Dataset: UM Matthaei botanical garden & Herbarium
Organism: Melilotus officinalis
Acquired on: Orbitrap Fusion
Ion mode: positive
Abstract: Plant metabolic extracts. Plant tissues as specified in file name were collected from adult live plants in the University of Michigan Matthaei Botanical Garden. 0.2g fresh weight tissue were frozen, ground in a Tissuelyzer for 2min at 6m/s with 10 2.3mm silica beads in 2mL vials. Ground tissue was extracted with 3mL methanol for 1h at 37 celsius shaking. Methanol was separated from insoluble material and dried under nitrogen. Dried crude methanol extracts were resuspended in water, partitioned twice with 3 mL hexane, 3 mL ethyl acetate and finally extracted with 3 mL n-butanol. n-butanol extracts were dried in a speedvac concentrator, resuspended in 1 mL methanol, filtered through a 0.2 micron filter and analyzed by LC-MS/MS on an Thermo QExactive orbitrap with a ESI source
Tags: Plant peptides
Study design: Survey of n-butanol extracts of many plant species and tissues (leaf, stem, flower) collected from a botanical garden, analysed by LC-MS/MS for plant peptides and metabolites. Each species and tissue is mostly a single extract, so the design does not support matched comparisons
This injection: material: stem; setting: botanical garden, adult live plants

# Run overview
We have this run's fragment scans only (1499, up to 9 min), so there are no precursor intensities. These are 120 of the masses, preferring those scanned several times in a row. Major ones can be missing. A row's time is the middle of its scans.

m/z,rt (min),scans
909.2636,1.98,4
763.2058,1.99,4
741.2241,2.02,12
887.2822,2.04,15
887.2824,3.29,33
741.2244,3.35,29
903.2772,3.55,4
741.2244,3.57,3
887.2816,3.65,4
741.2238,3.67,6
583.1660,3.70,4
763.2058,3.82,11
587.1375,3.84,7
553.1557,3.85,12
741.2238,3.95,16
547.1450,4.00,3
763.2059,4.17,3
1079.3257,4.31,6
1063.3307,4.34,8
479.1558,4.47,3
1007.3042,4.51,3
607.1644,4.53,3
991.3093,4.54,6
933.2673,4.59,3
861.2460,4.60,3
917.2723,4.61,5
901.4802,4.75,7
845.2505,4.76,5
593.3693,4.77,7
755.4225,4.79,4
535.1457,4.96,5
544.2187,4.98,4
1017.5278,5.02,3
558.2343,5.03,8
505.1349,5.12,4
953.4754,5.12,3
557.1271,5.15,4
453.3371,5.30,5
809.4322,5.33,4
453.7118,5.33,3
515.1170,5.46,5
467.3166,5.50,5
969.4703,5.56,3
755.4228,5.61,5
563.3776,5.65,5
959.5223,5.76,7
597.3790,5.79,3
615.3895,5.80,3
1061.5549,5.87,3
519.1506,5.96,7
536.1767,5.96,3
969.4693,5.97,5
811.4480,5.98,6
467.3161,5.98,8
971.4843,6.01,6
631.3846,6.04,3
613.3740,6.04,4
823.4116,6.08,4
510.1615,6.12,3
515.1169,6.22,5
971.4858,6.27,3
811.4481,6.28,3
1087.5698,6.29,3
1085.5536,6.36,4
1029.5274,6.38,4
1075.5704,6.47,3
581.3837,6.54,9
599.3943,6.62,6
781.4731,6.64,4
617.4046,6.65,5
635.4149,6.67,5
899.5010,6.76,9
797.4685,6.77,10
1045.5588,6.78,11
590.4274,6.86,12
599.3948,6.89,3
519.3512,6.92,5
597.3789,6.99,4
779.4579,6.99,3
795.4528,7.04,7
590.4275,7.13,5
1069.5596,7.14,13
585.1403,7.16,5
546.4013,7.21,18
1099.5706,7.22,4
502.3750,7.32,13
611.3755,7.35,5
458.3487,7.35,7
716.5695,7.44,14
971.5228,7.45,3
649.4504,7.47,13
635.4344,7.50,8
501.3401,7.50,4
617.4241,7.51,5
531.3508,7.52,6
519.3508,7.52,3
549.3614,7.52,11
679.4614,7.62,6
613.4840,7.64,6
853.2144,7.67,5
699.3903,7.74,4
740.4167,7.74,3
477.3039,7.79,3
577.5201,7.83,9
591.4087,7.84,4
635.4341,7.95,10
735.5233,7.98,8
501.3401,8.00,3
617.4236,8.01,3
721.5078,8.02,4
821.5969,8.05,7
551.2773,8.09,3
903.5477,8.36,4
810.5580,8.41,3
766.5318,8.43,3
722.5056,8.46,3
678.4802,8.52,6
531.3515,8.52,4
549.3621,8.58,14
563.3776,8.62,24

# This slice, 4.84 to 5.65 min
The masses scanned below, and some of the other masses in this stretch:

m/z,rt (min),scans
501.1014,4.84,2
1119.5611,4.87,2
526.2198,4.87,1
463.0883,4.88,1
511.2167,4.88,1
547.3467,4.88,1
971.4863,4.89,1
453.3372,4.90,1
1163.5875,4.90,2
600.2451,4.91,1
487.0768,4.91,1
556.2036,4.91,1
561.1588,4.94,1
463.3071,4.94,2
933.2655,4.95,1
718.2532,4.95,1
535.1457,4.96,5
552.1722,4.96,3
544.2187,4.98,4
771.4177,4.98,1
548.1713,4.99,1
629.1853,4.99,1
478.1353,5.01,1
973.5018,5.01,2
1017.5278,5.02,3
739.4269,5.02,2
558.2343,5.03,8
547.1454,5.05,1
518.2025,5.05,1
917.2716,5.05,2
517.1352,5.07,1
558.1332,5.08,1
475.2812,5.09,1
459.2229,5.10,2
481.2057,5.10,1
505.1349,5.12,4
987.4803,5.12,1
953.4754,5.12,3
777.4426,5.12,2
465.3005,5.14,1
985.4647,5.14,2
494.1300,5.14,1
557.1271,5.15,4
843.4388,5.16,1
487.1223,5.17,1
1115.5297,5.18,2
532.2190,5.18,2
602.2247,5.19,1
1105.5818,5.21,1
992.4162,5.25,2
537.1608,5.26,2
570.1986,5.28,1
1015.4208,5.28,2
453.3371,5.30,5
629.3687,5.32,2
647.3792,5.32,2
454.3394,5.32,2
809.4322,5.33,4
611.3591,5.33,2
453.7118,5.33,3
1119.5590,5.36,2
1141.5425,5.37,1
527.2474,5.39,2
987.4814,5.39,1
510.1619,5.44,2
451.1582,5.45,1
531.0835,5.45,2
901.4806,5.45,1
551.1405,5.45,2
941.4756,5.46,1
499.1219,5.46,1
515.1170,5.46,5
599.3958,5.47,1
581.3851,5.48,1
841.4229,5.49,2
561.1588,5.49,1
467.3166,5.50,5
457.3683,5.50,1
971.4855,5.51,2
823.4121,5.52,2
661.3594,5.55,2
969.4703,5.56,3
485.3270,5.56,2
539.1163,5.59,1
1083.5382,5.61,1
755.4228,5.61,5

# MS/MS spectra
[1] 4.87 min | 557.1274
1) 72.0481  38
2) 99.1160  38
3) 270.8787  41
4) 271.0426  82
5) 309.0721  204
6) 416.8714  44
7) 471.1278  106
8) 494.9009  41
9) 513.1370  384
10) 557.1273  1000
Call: Ion C25H26NaO13+, likely [M+Na]+ of C25H26O13; structure open. Estimated probability 0.94.
Peak assignments: 557.1273: C25H26NaO13+ precursor; 513.1370: C24H26NaO11+; 471.1278: C22H24NaO10+; 309.0721: C16H14NaO5+; 271.0426: C9H12NaO8+; 99.1160: C7H15+

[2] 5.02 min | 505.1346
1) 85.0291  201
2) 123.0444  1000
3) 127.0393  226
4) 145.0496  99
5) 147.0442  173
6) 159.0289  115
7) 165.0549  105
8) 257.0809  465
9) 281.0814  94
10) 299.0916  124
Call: Ion C24H25O12+, likely [M+H]+ of C24H24O12; structure open. Estimated probability 0.96.
Peak assignments: 299.0916: C17H15O5+; 281.0814: C17H13O4+; 257.0809: C15H13O4+; 165.0549: C9H9O3+; 159.0289: C6H7O5+; 147.0442: C9H7O2+; 145.0496: C6H9O4+; 127.0393: C6H7O3+; 123.0444: C7H7O2+; 85.0291: C4H5O2+

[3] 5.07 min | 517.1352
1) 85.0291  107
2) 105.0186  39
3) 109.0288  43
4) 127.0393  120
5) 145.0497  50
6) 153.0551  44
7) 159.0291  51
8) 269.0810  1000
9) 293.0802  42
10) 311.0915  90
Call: The ion is C25H25O12+. Estimated probability 0.98.
Peak assignments: 311.0915: C18H15O5+; 293.0802: C18H13O4+; 269.0810: C16H13O4+; 159.0291: C6H7O5+; 153.0551: C8H9O3+; 145.0497: C6H9O4+; 127.0393: C6H7O3+; 109.0288: C6H5O2+; 85.0291: C4H5O2+

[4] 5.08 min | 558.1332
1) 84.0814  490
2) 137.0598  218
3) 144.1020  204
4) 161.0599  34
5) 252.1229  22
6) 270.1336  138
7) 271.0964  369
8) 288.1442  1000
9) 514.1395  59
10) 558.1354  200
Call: Fragments with one fitting formula: 144.1020 C7H14NO2+, 84.0814 C5H10N+. Possible markers: 84.0814 (lysine or pipecolate immonium).

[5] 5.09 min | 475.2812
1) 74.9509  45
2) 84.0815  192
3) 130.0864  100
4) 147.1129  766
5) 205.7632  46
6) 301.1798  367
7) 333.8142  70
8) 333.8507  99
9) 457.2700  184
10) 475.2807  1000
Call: Best ion formula, uncertain: C26H39N2O6+. Estimated probability 0.64.
Peak assignments: 475.2807: C26H39N2O6+ precursor; 457.2700: C26H37N2O5+; 301.1798: C19H25O3+; 147.1129: C6H15N2O2+; 130.0864: C6H12NO2+; 84.0815: C5H10N+

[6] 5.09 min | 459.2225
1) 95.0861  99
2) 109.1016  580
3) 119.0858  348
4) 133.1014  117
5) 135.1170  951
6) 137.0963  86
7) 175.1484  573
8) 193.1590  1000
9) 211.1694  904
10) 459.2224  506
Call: Tentatively CC1=CC(=O)CC(C)(C)C1CCC(C)OC1OC(COC(=O)CC(=O)O)C(O)C(O)C1O or a related isomer (C22H34O10, [M+H]+). Estimated probability 0.70.
Peak assignments: 459.2224: C22H35O10+ precursor; 211.1694: C13H23O2+; 193.1590: C13H21O+; 175.1484: C13H19+; 137.0963: C9H13O+; 135.1170: C10H15+; 133.1014: C10H13+; 119.0858: C9H11+; 109.1016: C8H13+; 95.0861: C7H11+

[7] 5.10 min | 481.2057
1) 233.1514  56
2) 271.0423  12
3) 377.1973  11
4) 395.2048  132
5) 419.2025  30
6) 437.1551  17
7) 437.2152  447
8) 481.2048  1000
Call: Appears at about the same time as scan 6, and together they fit one molecule, C22H34O10, as [M+H]+ there and [M+Na]+ here. So this ion is probably C22H34NaO10+.
Candidates for C22H34O10 [M+Na]+, with the chance of each: 35% CC1=CC(=O)CC(C)(C)C1CCC(C)OC1OC(COC(=O)CC(=O)O)C(O)C(O)C1O; 65% other
Peak assignments: 481.2048: C22H34NaO10+ precursor; 437.2152: C21H34NaO8+; 419.2025: C21H32NaO7+; 395.2048: C19H32NaO7+; 233.1514: C13H22NaO2+

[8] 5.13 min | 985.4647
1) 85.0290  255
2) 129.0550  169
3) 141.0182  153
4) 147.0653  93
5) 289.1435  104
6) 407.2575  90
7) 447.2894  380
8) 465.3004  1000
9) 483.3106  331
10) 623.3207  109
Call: Ion C48H73O21+, likely [M+H]+ of C48H72O21; structure open. Estimated probability 0.88.
Peak assignments: 623.3207: C36H47O9+; 483.3106: C30H43O5+; 465.3004: C30H41O4+; 447.2894: C30H39O3+; 407.2575: C27H35O3+; 289.1435: C17H21O4+; 147.0653: C6H11O4+; 141.0182: C6H5O4+; 129.0550: C6H9O3+; 85.0290: C4H5O2+

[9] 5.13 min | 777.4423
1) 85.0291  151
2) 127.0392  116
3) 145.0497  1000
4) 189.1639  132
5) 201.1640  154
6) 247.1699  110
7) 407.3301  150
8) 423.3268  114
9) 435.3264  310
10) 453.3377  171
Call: Best ion formula, uncertain: C42H65O13+. Estimated probability 0.78.
Peak assignments: 453.3377: C30H45O3+; 435.3264: C30H43O2+; 423.3268: C29H43O2+; 407.3301: C29H43O+; 247.1699: C16H23O2+; 201.1640: C15H21+; 189.1639: C14H21+; 145.0497: C6H9O4+; 127.0392: C6H7O3+; 85.0291: C4H5O2+

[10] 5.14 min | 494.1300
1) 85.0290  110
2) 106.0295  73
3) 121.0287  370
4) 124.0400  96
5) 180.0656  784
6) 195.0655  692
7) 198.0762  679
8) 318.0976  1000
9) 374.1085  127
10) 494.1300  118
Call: Best ion formula, uncertain: C22H24NO12+. Estimated probability 0.70.
Peak assignments: 494.1300: C22H24NO12+ precursor; 374.1085: C15H20NO10+; 318.0976: C16H16NO6+; 198.0762: C9H12NO4+; 195.0655: C10H11O4+; 180.0656: C9H10NO3+; 124.0400: C6H6NO2+; 121.0287: C7H5O2+; 106.0295: C6H4NO+; 85.0290: C4H5O2+

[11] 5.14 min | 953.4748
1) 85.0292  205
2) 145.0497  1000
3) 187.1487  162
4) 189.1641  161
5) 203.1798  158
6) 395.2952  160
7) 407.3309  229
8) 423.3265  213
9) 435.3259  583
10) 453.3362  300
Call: Best ion formula, uncertain: C48H73O19+. Another ion of the same compound would help confirm this. Estimated probability 0.84.
Peak assignments: 453.3362: C30H45O3+; 435.3259: C30H43O2+; 423.3265: C29H43O2+; 407.3309: C29H43O+; 395.2952: C27H39O2+; 203.1798: C15H23+; 189.1641: C14H21+; 187.1487: C14H19+; 145.0497: C6H9O4+; 85.0292: C4H5O2+

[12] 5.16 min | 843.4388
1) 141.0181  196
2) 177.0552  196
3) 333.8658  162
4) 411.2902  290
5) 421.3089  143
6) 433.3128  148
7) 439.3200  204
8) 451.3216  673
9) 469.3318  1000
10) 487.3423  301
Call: Ion C42H67O17+, likely [M+H]+ of C42H66O17; structure open. Estimated probability 0.82.
Peak assignments: 487.3423: C30H47O5+; 469.3318: C30H45O4+; 451.3216: C30H43O3+; 439.3200: C29H43O3+; 433.3128: C30H41O2+; 421.3089: C29H41O2+; 411.2902: C27H39O3+; 177.0552: C10H9O3+; 141.0181: C6H5O4+

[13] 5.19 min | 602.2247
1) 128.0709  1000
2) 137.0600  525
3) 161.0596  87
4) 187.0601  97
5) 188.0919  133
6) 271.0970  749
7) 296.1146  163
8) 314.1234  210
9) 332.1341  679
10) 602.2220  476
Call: Fragments with one fitting formula: 128.0709 C6H10NO2+. Candidate ion formulas, none certain: C30H36NO12+, score 0.33.

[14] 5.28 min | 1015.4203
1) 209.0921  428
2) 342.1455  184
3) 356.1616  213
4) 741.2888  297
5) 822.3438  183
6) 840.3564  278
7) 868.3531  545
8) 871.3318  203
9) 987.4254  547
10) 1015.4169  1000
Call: Best ion formula, uncertain: C53H59N8O13+. Estimated probability 0.56.
Peak assignments: 1015.4169: C53H59N8O13+ precursor; 987.4254: C52H59N8O12+; 209.0921: C10H13N2O3+

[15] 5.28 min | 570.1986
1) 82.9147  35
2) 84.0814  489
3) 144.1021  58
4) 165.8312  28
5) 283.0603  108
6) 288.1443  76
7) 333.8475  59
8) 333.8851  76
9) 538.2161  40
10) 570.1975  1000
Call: Fragments with one fitting formula: 144.1021 C7H14NO2+, 84.0814 C5H10N+. Possible markers: 84.0814 (lysine or pipecolate immonium). Candidate ion formulas, none certain: C29H32NO11+, score 0.14.

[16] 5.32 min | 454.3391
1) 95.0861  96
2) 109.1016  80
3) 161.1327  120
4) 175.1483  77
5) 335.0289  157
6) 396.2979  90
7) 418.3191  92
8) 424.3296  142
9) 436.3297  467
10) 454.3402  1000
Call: The ion is C30H45O3+. The selected precursor is its M+1 isotope peak. Estimated probability 0.98.

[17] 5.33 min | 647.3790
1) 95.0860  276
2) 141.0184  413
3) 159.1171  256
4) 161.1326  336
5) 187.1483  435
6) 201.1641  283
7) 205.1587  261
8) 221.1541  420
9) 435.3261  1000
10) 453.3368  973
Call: The ion is C36H55O10+. Estimated probability 0.99.
Peak assignments: 453.3368: C30H45O3+; 435.3261: C30H43O2+; 221.1541: C14H21O2+; 205.1587: C14H21O+; 201.1641: C15H21+; 187.1483: C14H19+; 161.1326: C12H17+; 159.1171: C12H15+; 141.0184: C6H5O4+; 95.0860: C7H11+

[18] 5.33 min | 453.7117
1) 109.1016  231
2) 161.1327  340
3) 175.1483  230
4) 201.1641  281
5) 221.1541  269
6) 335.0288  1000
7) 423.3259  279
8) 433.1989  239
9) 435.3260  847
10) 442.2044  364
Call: Fragments with one fitting formula: 161.1327 C12H17+, 109.1016 C8H13+.

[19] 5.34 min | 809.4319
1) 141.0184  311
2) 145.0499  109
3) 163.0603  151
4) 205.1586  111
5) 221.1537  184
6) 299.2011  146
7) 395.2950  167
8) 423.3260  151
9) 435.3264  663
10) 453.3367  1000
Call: The ion is C42H65O15+. Estimated probability 0.99.
Peak assignments: 453.3367: C30H45O3+; 435.3264: C30H43O2+; 423.3260: C29H43O2+; 395.2950: C27H39O2+; 299.2011: C20H27O2+; 221.1537: C14H21O2+; 205.1586: C14H21O+; 163.0603: C6H11O5+; 145.0499: C6H9O4+; 141.0184: C6H5O4+

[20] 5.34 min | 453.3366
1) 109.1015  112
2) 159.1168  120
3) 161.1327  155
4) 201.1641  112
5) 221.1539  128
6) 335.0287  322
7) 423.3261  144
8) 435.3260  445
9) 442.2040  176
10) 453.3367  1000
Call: The ion is C30H45O3+. Estimated probability 1.00.
Peak assignments: 453.3367: C30H45O3+ precursor; 435.3260: C30H43O2+; 423.3261: C29H43O2+; 221.1539: C14H21O2+; 201.1641: C15H21+; 161.1327: C12H17+; 159.1168: C12H15+; 109.1015: C8H13+

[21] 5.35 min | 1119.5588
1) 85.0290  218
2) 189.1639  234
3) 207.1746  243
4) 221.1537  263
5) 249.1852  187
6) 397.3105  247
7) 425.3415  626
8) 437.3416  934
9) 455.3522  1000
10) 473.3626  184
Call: Tentatively Lablaboside B, CC1OC(OC2C(OC3C(OC4CCC5(C)C(CCC6(C)C5CC=C5C7CC(C)(C)CCC7(C(=O)OC7OC(CO)C(O)C(O)C7O)CCC56C)C4(C)CO)OC(C(=O)O)C(O)C3O)OC(CO)C(O)C2O)C(O)C(O)C1O or a related isomer (C54H86O24, [M+H]+). Estimated probability 0.52.
Peak assignments: 473.3626: C30H49O4+; 455.3522: C30H47O3+; 437.3416: C30H45O2+; 425.3415: C29H45O2+; 397.3105: C27H41O2+; 249.1852: C16H25O2+; 221.1537: C14H21O2+; 207.1746: C14H23O+; 189.1639: C14H21+; 85.0290: C4H5O2+

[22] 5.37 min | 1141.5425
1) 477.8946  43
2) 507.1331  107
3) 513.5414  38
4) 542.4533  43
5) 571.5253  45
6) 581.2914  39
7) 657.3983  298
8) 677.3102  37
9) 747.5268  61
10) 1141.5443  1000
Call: Appears at about the same time as scan 21, and the two masses fit one molecule, C54H86O24, as [M+H]+ there and [M+Na]+ here. The ion is then C54H86NaO24+.
Candidates for C54H86O24 [M+Na]+, with the chance of each: 15% Lablaboside B, CC1OC(OC2C(OC3C(OC4CCC5(C)C(CCC6(C)C5CC=C5C7CC(C)(C)CCC7(C(=O)OC7OC(CO)C(O)C(O)C7O)CCC56C)C4(C)CO)OC(C(=O)O)C(O)C3O)OC(CO)C(O)C2O)C(O)C(O)C1O; 14% COC(=O)C1OC(OC2CCC3(C)C(CCC4(C)C3CC=C3C5CC(C)(C)CCC5(C(=O)OC5OC(CO)C(O)C(O)C5O)CCC34C)C2(C)CO)C(OC2OC(CO)C(O)C(O)C2OC2OCC(O)C(O)C2O)C(O)C1O; 7% Calendulaglycoside A, CC1(C)CCC2(C(=O)OC3OC(CO)C(O)C(O)C3O)CCC3(C)C(=CCC4C5(C)CCC(OC6OC(C(=O)O)C(O)C(OC7OC(CO)C(O)C(O)C7O)C6OC6OC(CO)C(O)C(O)C6O)C(C)(C)C5CCC43C)C2C1; 4% CC1OC(OC2C(OC3CCC4(C)C(CCC5(C)C4CC=C4C6CC(C)(C)CCC6(C(=O)O)CCC45C)C3(C)CO)OC(CO)C(OC3OC(CO)C(O)C(O)C3O)C2O)C(O)C(OC2OC(C(=O)O)C(O)C(O)C2O)C1O (in silico); 60% other
Peak assignments: 1141.5443: C54H86NaO24+ precursor; 513.5414: C37H69+

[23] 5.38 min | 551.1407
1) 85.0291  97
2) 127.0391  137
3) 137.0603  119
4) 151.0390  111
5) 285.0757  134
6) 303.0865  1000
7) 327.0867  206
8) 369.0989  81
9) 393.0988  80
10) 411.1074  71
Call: Ion C25H27O14+, likely [M+H]+ of C25H26O14; structure open. Estimated probability 0.93.
Peak assignments: 411.1074: C22H19O8+; 393.0988: C22H17O7+; 369.0989: C20H17O7+; 327.0867: C18H15O6+; 303.0865: C16H15O6+; 285.0757: C16H13O5+; 151.0390: C8H7O3+; 137.0603: C8H9O2+; 127.0391: C6H7O3+; 85.0291: C4H5O2+

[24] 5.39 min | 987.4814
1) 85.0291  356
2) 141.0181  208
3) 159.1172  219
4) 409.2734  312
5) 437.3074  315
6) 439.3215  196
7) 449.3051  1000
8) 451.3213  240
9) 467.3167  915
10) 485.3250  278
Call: Ion C48H75O21+, likely [M+H]+ of C48H74O21; structure open. Estimated probability 0.91.
Peak assignments: 485.3250: C30H45O5+; 467.3167: C30H43O4+; 451.3213: C30H43O3+; 449.3051: C30H41O3+; 439.3215: C29H43O3+; 437.3074: C29H41O3+; 409.2734: C27H37O3+; 159.1172: C12H15+; 141.0181: C6H5O4+; 85.0291: C4H5O2+

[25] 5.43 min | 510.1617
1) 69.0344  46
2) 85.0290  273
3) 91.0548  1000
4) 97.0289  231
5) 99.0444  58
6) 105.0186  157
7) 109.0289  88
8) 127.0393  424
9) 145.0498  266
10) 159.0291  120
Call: Ion C23H28NO12+, likely [M+NH4]+ of C23H24O12; structure open. Estimated probability 1.00.
Peak assignments: 159.0291: C6H7O5+; 145.0498: C6H9O4+; 127.0393: C6H7O3+; 109.0289: C6H5O2+; 105.0186: C3H5O4+; 99.0444: C5H7O2+; 97.0289: C5H5O2+; 91.0548: C7H7+; 85.0290: C4H5O2+; 69.0344: C4H5O+

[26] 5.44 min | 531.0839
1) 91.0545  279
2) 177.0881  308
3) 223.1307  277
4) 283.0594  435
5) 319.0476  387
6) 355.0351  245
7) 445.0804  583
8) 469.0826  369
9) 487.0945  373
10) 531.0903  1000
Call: Precursor loses CO2 to 487.0945. Fragments with one fitting formula: 91.0545 C7H7+. Possible markers: 91.0545 (benzyl or tropylium).

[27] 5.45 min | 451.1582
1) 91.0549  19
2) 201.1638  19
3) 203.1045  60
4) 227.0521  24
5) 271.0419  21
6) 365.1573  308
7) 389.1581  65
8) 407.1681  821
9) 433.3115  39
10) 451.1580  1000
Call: Ion C20H28NaO10+, likely [M+Na]+ of C20H28O10; structure open. Estimated probability 0.96.
Peak assignments: 451.1580: C20H28NaO10+ precursor; 407.1681: C19H28NaO8+; 389.1581: C19H26NaO7+; 365.1573: C17H26NaO7+; 203.1045: C11H16NaO2+

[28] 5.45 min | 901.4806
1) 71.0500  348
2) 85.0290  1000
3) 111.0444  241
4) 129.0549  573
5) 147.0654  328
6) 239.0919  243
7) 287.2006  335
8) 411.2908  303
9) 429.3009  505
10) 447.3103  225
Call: Tentatively CC1CCC2(OC1)OC1CC3C4CC=C5CC(OC6OC(C)C(O)C(O)C6OC6OC(CO)C(O)C(OC7OC(CO)C(O)C(O)C7O)C6O)CCC5(C)C4CCC3(C)C1(O)C2C or a related isomer (C45H72O18, [M+H]+). Estimated probability 0.50. Likely class: Steroids and steroid derivatives.
Peak assignments: 447.3103: C27H43O5+; 429.3009: C27H41O4+; 411.2908: C27H39O3+; 287.2006: C19H27O2+; 239.0919: C12H15O5+; 147.0654: C6H11O4+; 129.0549: C6H9O3+; 111.0444: C6H7O2+; 85.0290: C4H5O2+; 71.0500: C4H7O+

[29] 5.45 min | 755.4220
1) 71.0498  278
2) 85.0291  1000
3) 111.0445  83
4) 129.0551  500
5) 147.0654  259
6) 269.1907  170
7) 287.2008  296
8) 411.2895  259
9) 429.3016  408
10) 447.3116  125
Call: Tentatively CC1OC(OC2C(OC3CCC4(C)C(=CCC5C4CCC4(C)C5CC5OC6(CCC(CO)CO6)C(C)C54O)C3)OC(CO)C(O)C2O)C(O)C(O)C1O or a related isomer (C39H62O14, [M+H]+). Estimated probability 0.51. Likely class: Steroids and steroid derivatives.
Peak assignments: 447.3116: C27H43O5+; 429.3016: C27H41O4+; 411.2895: C27H39O3+; 287.2008: C19H27O2+; 269.1907: C19H25O+; 147.0654: C6H11O4+; 129.0551: C6H9O3+; 111.0445: C6H7O2+; 85.0291: C4H5O2+; 71.0498: C4H7O+

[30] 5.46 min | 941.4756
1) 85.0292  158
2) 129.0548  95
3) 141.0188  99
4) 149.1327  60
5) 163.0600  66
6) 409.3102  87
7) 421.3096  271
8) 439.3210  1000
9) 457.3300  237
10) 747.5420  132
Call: Ion C47H73O19+, likely [M+H]+ of C47H72O19; structure open. Estimated probability 0.91.
Candidates for C47H72O19 [M+H]+, with the chance of each: 13% CC1OC(OC2C(O)C(C(=O)O)OC(OC3CCC4(C)C(CCC5(C)C4CC=C4C6CC(C)(C)C(O)CC6C(=O)CC45C)C3(C)C=O)C2OC2OC(CO)C(O)C(O)C2O)C(O)C(O)C1O; 87% other
Peak assignments: 457.3300: C29H45O4+; 439.3210: C29H43O3+; 421.3096: C29H41O2+; 409.3102: C28H41O2+; 163.0600: C6H11O5+; 149.1327: C11H17+; 141.0188: C6H5O4+; 129.0548: C6H9O3+; 85.0292: C4H5O2+

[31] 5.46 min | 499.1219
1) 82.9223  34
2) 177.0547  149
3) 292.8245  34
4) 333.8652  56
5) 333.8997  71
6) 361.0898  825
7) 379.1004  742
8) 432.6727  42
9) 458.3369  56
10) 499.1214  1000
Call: Ion C23H24NaO11+, likely [M+Na]+ of C23H24O11; structure open. Estimated probability 0.98. Likely class: Cinnamic acids and derivatives.
Candidates for C23H24O11 [M+Na]+, with the chance of each: 49% COc1cc(C=CC(=O)OCC2OC(Oc3ccccc3C(=O)O)C(O)C(O)C2O)ccc1O; 51% other
Peak assignments: 499.1214: C23H24NaO11+ precursor; 379.1004: C16H20NaO9+; 361.0898: C16H18NaO8+; 177.0547: C10H9O3+

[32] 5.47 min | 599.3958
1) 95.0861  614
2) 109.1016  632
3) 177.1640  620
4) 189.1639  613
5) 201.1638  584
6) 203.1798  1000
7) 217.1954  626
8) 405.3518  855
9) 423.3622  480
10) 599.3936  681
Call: Tentatively soyasapogenol B 3-O-beta-glucuronide, CC1(C)CC(O)C2(C)CCC3(C)C(=CCC4C5(C)CCC(OC6OC(C(=O)O)C(O)C(O)C6O)C(C)(CO)C5CCC43C)C2C1 or a related isomer (C36H58O9, [M+H-2H2O]+). Estimated probability 0.51.
Candidates for C36H58O9 [M+H-2H2O]+, with the chance of each: 24% soyasapogenol B 3-O-beta-glucuronide, CC1(C)CC(O)C2(C)CCC3(C)C(=CCC4C5(C)CCC(OC6OC(C(=O)O)C(O)C(O)C6O)C(C)(CO)C5CCC43C)C2C1; 76% other
Peak assignments: 599.3936: C36H55O7+ precursor; 423.3622: C30H47O+; 405.3518: C30H45+; 217.1954: C16H25+; 203.1798: C15H23+; 201.1638: C15H21+; 189.1639: C14H21+; 177.1640: C13H21+; 109.1016: C8H13+; 95.0861: C7H11+

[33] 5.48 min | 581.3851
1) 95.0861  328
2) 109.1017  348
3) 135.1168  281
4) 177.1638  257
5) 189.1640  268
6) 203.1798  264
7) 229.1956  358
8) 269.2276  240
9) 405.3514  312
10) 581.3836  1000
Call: Best ion formula, uncertain: C36H53O6+. Estimated probability 0.78.
Peak assignments: 581.3836: C36H53O6+ precursor; 405.3514: C30H45+; 269.2276: C20H29+; 229.1956: C17H25+; 203.1798: C15H23+; 189.1640: C14H21+; 177.1638: C13H21+; 135.1168: C10H15+; 109.1017: C8H13+; 95.0861: C7H11+

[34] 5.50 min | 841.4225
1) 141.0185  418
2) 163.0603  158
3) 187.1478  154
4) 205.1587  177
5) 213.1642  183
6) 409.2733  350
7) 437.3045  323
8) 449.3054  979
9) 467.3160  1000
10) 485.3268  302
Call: Ion C42H65O17+, likely [M+H]+ of C42H64O17; structure open. Estimated probability 0.98.
Candidates for C42H64O17 [M+H]+, with the chance of each: 10% CC1(C(=O)O)CC(=O)C2(C)CCC3(C)C(=CC(O)C4C5(C)CCC(OC6OC(C(=O)O)C(O)C(O)C6OC6OC(CO)C(O)C(O)C6O)C(C)(CO)C5CCC43C)C2C1; 90% other
Peak assignments: 485.3268: C30H45O5+; 467.3160: C30H43O4+; 449.3054: C30H41O3+; 437.3045: C29H41O3+; 409.2733: C27H37O3+; 213.1642: C16H21+; 205.1587: C14H21O+; 187.1478: C14H19+; 163.0603: C6H11O5+; 141.0185: C6H5O4+

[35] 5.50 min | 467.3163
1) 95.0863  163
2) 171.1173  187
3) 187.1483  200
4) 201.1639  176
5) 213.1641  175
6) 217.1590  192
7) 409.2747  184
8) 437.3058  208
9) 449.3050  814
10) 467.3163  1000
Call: The ion is C30H43O4+. May be an in-source fragment. Estimated probability 1.00.
Peak assignments: 467.3163: C30H43O4+ precursor; 449.3050: C30H41O3+; 437.3058: C29H41O3+; 409.2747: C27H37O3+; 217.1590: C15H21O+; 213.1641: C16H21+; 201.1639: C15H21+; 187.1483: C14H19+; 171.1173: C13H15+; 95.0863: C7H11+

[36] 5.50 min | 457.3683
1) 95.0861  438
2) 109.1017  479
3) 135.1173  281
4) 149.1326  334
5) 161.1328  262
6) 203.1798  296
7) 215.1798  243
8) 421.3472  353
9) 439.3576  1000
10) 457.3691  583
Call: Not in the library, but it fragments like Allobetulin (CC1(C)CCC23CCC4(C)C(CCC5C6(C)CCC(O)C(C)(C)C6CCC54C)C2C1OC3) offset by +13.9793 = +O -H2. Ion C30H49O3+, neutral C30H48O3. Most simply CH2 oxidized to a carbonyl, position undetermined. The link is tentative.
Peak assignments: 457.3691: C30H49O3+ precursor; 439.3576: C30H47O2+; 421.3472: C30H45O+; 215.1798: C16H23+; 203.1798: C15H23+; 161.1328: C12H17+; 149.1326: C11H17+; 135.1173: C10H15+; 109.1017: C8H13+; 95.0861: C7H11+

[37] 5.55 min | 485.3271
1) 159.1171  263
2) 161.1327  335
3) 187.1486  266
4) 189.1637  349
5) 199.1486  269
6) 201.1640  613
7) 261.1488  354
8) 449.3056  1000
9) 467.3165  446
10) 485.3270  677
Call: The ion is C30H45O5+. Estimated probability 1.00.
Peak assignments: 485.3270: C30H45O5+ precursor; 467.3165: C30H43O4+; 449.3056: C30H41O3+; 261.1488: C16H21O3+; 201.1640: C15H21+; 199.1486: C15H19+; 189.1637: C14H21+; 187.1486: C14H19+; 161.1327: C12H17+; 159.1171: C12H15+

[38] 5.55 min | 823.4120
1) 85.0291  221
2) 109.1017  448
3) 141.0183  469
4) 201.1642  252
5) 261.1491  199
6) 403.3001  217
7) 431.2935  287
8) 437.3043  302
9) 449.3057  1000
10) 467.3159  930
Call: Comes out with scan 34, and together they fit one molecule, C42H64O17, as [M+H]+ there and [M+H-H2O]+ here. That would make the ion C42H63O16+.
Candidates for C42H62O16 [M+H]+, with the chance of each: 11% CC1(C(=O)O)CC(=O)C2(C)CCC3(C)C(=C2C1)C=CC1C2(C)CCC(OC4OC(C(=O)O)C(O)C(O)C4OC4OC(CO)C(O)C(O)C4O)C(C)(CO)C2CCC13C (in silico); 89% other
Peak assignments: 467.3159: C30H43O4+; 449.3057: C30H41O3+; 437.3043: C29H41O3+; 431.2935: C30H39O2+; 403.3001: C29H39O+; 261.1491: C16H21O3+; 201.1642: C15H21+; 141.0183: C6H5O4+; 109.1017: C8H13+; 85.0291: C4H5O2+

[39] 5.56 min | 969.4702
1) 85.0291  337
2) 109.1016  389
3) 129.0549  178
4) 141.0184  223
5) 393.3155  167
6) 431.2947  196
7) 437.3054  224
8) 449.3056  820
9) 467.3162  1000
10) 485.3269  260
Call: Ion C48H73O20+, likely [M+H]+ of C48H72O20; structure open. Estimated probability 0.82.
Peak assignments: 485.3269: C30H45O5+; 467.3162: C30H43O4+; 449.3056: C30H41O3+; 437.3054: C29H41O3+; 431.2947: C30H39O2+; 393.3155: C28H41O+; 141.0184: C6H5O4+; 129.0549: C6H9O3+; 109.1016: C8H13+; 85.0291: C4H5O2+

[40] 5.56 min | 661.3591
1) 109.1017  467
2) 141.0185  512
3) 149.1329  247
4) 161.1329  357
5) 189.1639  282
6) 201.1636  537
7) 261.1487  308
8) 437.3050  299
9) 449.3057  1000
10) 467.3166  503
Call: The ion is C36H53O11+. Estimated probability 0.99.
Peak assignments: 467.3166: C30H43O4+; 449.3057: C30H41O3+; 437.3050: C29H41O3+; 261.1487: C16H21O3+; 201.1636: C15H21+; 189.1639: C14H21+; 161.1329: C12H17+; 149.1329: C11H17+; 141.0185: C6H5O4+; 109.1017: C8H13+

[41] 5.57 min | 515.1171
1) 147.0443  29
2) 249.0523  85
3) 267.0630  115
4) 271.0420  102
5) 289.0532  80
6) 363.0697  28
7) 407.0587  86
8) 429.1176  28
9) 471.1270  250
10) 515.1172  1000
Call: Appears at about the same time as scan 25, and the two masses fit one molecule, C23H24O12, as [M+NH4]+ there and [M+Na]+ here. That would make the ion C23H24NaO12+.
Candidates for C23H24O12 [M+Na]+, with the chance of each: 16% O=C(O)CC(=O)OCC1OC(Oc2cccc(O)c2C(=O)OCc2ccccc2)C(O)C(O)C1O (in silico); 84% other
Peak assignments: 515.1172: C23H24NaO12+ precursor; 471.1270: C22H24NaO10+; 407.0587: C16H16NaO11+; 289.0532: C9H14NaO9+; 271.0420: C9H12NaO8+; 267.0630: C14H12NaO4+; 249.0523: C14H10NaO3+; 147.0443: C9H7O2+

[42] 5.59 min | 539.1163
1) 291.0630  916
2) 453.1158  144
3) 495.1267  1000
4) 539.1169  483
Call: Tentatively 6'-Malonyl Ononin, COc1ccc(-c2coc3cc(OC4OC(COC(=O)CC(=O)O)C(O)C(O)C4O)ccc3c2=O)cc1 or a related isomer (C25H24O12, [M+Na]+). Estimated probability 0.64. Likely class: Isoflavonoids.
Peak assignments: 539.1169: C25H24NaO12+ precursor; 495.1267: C24H24NaO10+; 453.1158: C22H22NaO9+; 291.0630: C16H12NaO4+

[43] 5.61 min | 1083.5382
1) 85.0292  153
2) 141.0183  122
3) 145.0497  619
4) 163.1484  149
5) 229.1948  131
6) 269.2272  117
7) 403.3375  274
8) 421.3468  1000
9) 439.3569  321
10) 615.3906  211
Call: Best ion formula, uncertain: C54H83O22+. Estimated probability 0.79.
Peak assignments: 615.3906: C36H55O8+; 439.3569: C30H47O2+; 421.3468: C30H45O+; 403.3375: C30H43+; 269.2272: C20H29+; 229.1948: C17H25+; 163.1484: C12H19+; 145.0497: C6H9O4+; 141.0183: C6H5O4+; 85.0292: C4H5O2+

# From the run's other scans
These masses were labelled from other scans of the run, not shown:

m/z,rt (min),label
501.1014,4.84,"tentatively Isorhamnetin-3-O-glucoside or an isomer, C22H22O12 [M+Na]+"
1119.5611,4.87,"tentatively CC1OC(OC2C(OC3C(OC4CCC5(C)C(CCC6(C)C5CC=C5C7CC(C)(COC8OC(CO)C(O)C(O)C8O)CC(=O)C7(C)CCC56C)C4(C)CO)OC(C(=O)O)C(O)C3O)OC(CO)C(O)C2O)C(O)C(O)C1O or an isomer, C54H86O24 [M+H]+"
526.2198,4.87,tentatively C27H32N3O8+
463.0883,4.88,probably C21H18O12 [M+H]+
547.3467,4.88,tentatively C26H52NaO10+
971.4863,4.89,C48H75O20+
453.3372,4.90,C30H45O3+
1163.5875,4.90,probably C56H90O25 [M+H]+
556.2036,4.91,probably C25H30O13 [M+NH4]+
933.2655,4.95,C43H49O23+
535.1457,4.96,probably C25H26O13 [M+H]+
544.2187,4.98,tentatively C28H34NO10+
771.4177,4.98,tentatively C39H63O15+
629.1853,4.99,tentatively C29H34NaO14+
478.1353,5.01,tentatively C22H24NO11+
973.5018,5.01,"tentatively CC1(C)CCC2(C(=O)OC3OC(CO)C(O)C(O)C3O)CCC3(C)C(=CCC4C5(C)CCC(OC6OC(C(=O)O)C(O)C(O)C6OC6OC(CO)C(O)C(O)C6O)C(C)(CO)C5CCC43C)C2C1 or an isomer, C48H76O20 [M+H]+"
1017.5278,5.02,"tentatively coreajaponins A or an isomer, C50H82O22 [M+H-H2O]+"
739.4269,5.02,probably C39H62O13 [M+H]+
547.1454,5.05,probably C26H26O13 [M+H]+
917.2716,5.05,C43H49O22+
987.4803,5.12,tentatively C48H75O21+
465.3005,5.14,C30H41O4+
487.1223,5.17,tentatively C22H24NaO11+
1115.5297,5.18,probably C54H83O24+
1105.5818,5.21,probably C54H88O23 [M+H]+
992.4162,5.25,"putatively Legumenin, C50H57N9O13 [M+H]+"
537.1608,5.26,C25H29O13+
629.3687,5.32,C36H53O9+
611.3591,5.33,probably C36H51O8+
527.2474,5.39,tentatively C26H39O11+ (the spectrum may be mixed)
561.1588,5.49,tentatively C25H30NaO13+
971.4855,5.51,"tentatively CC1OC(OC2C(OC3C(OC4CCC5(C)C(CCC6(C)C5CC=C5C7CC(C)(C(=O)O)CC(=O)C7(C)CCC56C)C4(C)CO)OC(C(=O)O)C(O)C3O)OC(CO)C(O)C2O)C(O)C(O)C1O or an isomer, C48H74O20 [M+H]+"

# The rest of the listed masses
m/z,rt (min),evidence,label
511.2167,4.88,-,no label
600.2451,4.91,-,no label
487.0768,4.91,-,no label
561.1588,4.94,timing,probably [M+Na]+ of the molecule that gives 556.2036 (C25H30O13)
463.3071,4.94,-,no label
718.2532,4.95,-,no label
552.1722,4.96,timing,probably [M+NH4]+ of the molecule that gives 535.1457 (C25H26O13)
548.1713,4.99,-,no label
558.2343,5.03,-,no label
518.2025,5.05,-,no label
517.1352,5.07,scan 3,C25H25O12+
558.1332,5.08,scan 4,no label
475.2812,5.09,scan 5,tentatively C26H39N2O6+
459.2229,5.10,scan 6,"tentatively CC1=CC(=O)CC(C)(C)C1CCC(C)OC1OC(COC(=O)CC(=O)O)C(O)C(O)C1O or an isomer, C22H34O10 [M+H]+"
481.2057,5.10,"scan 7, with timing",probably [M+Na]+ of the molecule that gives 459.2229 (C22H34O10)
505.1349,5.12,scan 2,probably C24H24O12 [M+H]+
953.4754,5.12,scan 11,tentatively C48H73O19+
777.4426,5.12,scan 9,tentatively C42H65O13+
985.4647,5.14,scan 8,probably C48H72O21 [M+H]+
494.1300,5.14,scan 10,tentatively C22H24NO12+
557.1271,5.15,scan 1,probably C25H26O13 [M+Na]+
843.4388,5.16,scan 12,probably C42H66O17 [M+H]+
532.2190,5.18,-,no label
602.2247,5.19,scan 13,no label
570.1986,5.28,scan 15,no label
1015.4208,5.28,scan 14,tentatively C53H59N8O13+
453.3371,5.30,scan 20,C30H45O3+
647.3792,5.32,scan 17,C36H55O10+
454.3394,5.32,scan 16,perhaps an isotope peak of C30H45O3+
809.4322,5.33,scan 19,C42H65O15+
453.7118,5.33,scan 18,no label
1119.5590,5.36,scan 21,"tentatively Lablaboside B or an isomer, C54H86O24 [M+H]+"
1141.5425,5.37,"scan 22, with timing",probably [M+Na]+ of the molecule that gives 1119.5590 (tentatively Lablaboside B or an isomer)
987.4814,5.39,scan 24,probably C48H74O21 [M+H]+
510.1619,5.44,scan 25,probably C23H24O12 [M+NH4]+
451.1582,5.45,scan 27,probably C20H28O10 [M+Na]+
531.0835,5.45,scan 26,no label
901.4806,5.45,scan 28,"tentatively CC1CCC2(OC1)OC1CC3C4CC=C5CC(OC6OC(C)C(O)C(O)C6OC6OC(CO)C(O)C(OC7OC(CO)C(O)C(O)C7O)C6O)CCC5(C)C4CCC3(C)C1(O)C2C or an isomer, C45H72O18 [M+H]+"
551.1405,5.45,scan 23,probably C25H26O14 [M+H]+
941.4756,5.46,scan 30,probably C47H72O19 [M+H]+
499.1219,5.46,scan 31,probably C23H24O11 [M+Na]+
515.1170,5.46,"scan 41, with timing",probably [M+Na]+ of the molecule that gives 510.1619 (C23H24O12)
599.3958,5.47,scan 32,"tentatively soyasapogenol B 3-O-beta-glucuronide or an isomer, C36H58O9 [M+H-2H2O]+"
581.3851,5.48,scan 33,tentatively C36H53O6+
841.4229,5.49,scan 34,probably C42H64O17 [M+H]+
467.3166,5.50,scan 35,C30H43O4+
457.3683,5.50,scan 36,C30H49O3+
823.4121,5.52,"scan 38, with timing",probably [M+H-H2O]+ of the molecule that gives 841.4229 (C42H64O17)
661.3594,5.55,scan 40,C36H53O11+
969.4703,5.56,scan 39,probably C48H72O20 [M+H]+
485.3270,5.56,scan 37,C30H45O5+
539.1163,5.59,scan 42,"tentatively 6'-Malonyl Ononin or an isomer, C25H24O12 [M+Na]+"
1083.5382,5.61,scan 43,tentatively C54H83O22+
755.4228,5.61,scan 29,"tentatively CC1OC(OC2C(OC3CCC4(C)C(=CCC5C4CCC4(C)C5CC5OC6(CCC(CO)CO6)C(C)C54O)C3)OC(CO)C(O)C2O)C(O)C(O)C1O or an isomer, C39H62O14 [M+H]+"

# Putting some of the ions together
- At 4.91 min, 2 masses probably come from one molecule, C25H30O13: 556.2036 [M+NH4]+ and 561.1588 [M+Na]+.
- At 4.96 min, 2 masses probably come from one molecule, C25H26O13: 535.1457 [M+H]+ and 552.1722 [M+NH4]+.
- At 5.10 min, 2 masses probably come from one molecule, tentatively CC1=CC(=O)CC(C)(C)C1CCC(C)OC1OC(COC(=O)CC(=O)O)C(O)C(O)C1O or an isomer (C22H34O10): 459.2229 [M+H]+ and 481.2057 [M+Na]+.
- At 5.36 min, 2 masses probably come from one molecule, tentatively Lablaboside B or an isomer (C54H86O24): 1119.5590 [M+H]+ and 1141.5425 [M+Na]+.
- At 5.44 min, 2 masses probably come from one molecule, C23H24O12: 510.1619 [M+NH4]+ and 515.1170 [M+Na]+.
- At 5.49 min, 2 masses probably come from one molecule, C42H64O17: 841.4229 [M+H]+ and 823.4121 [M+H-H2O]+.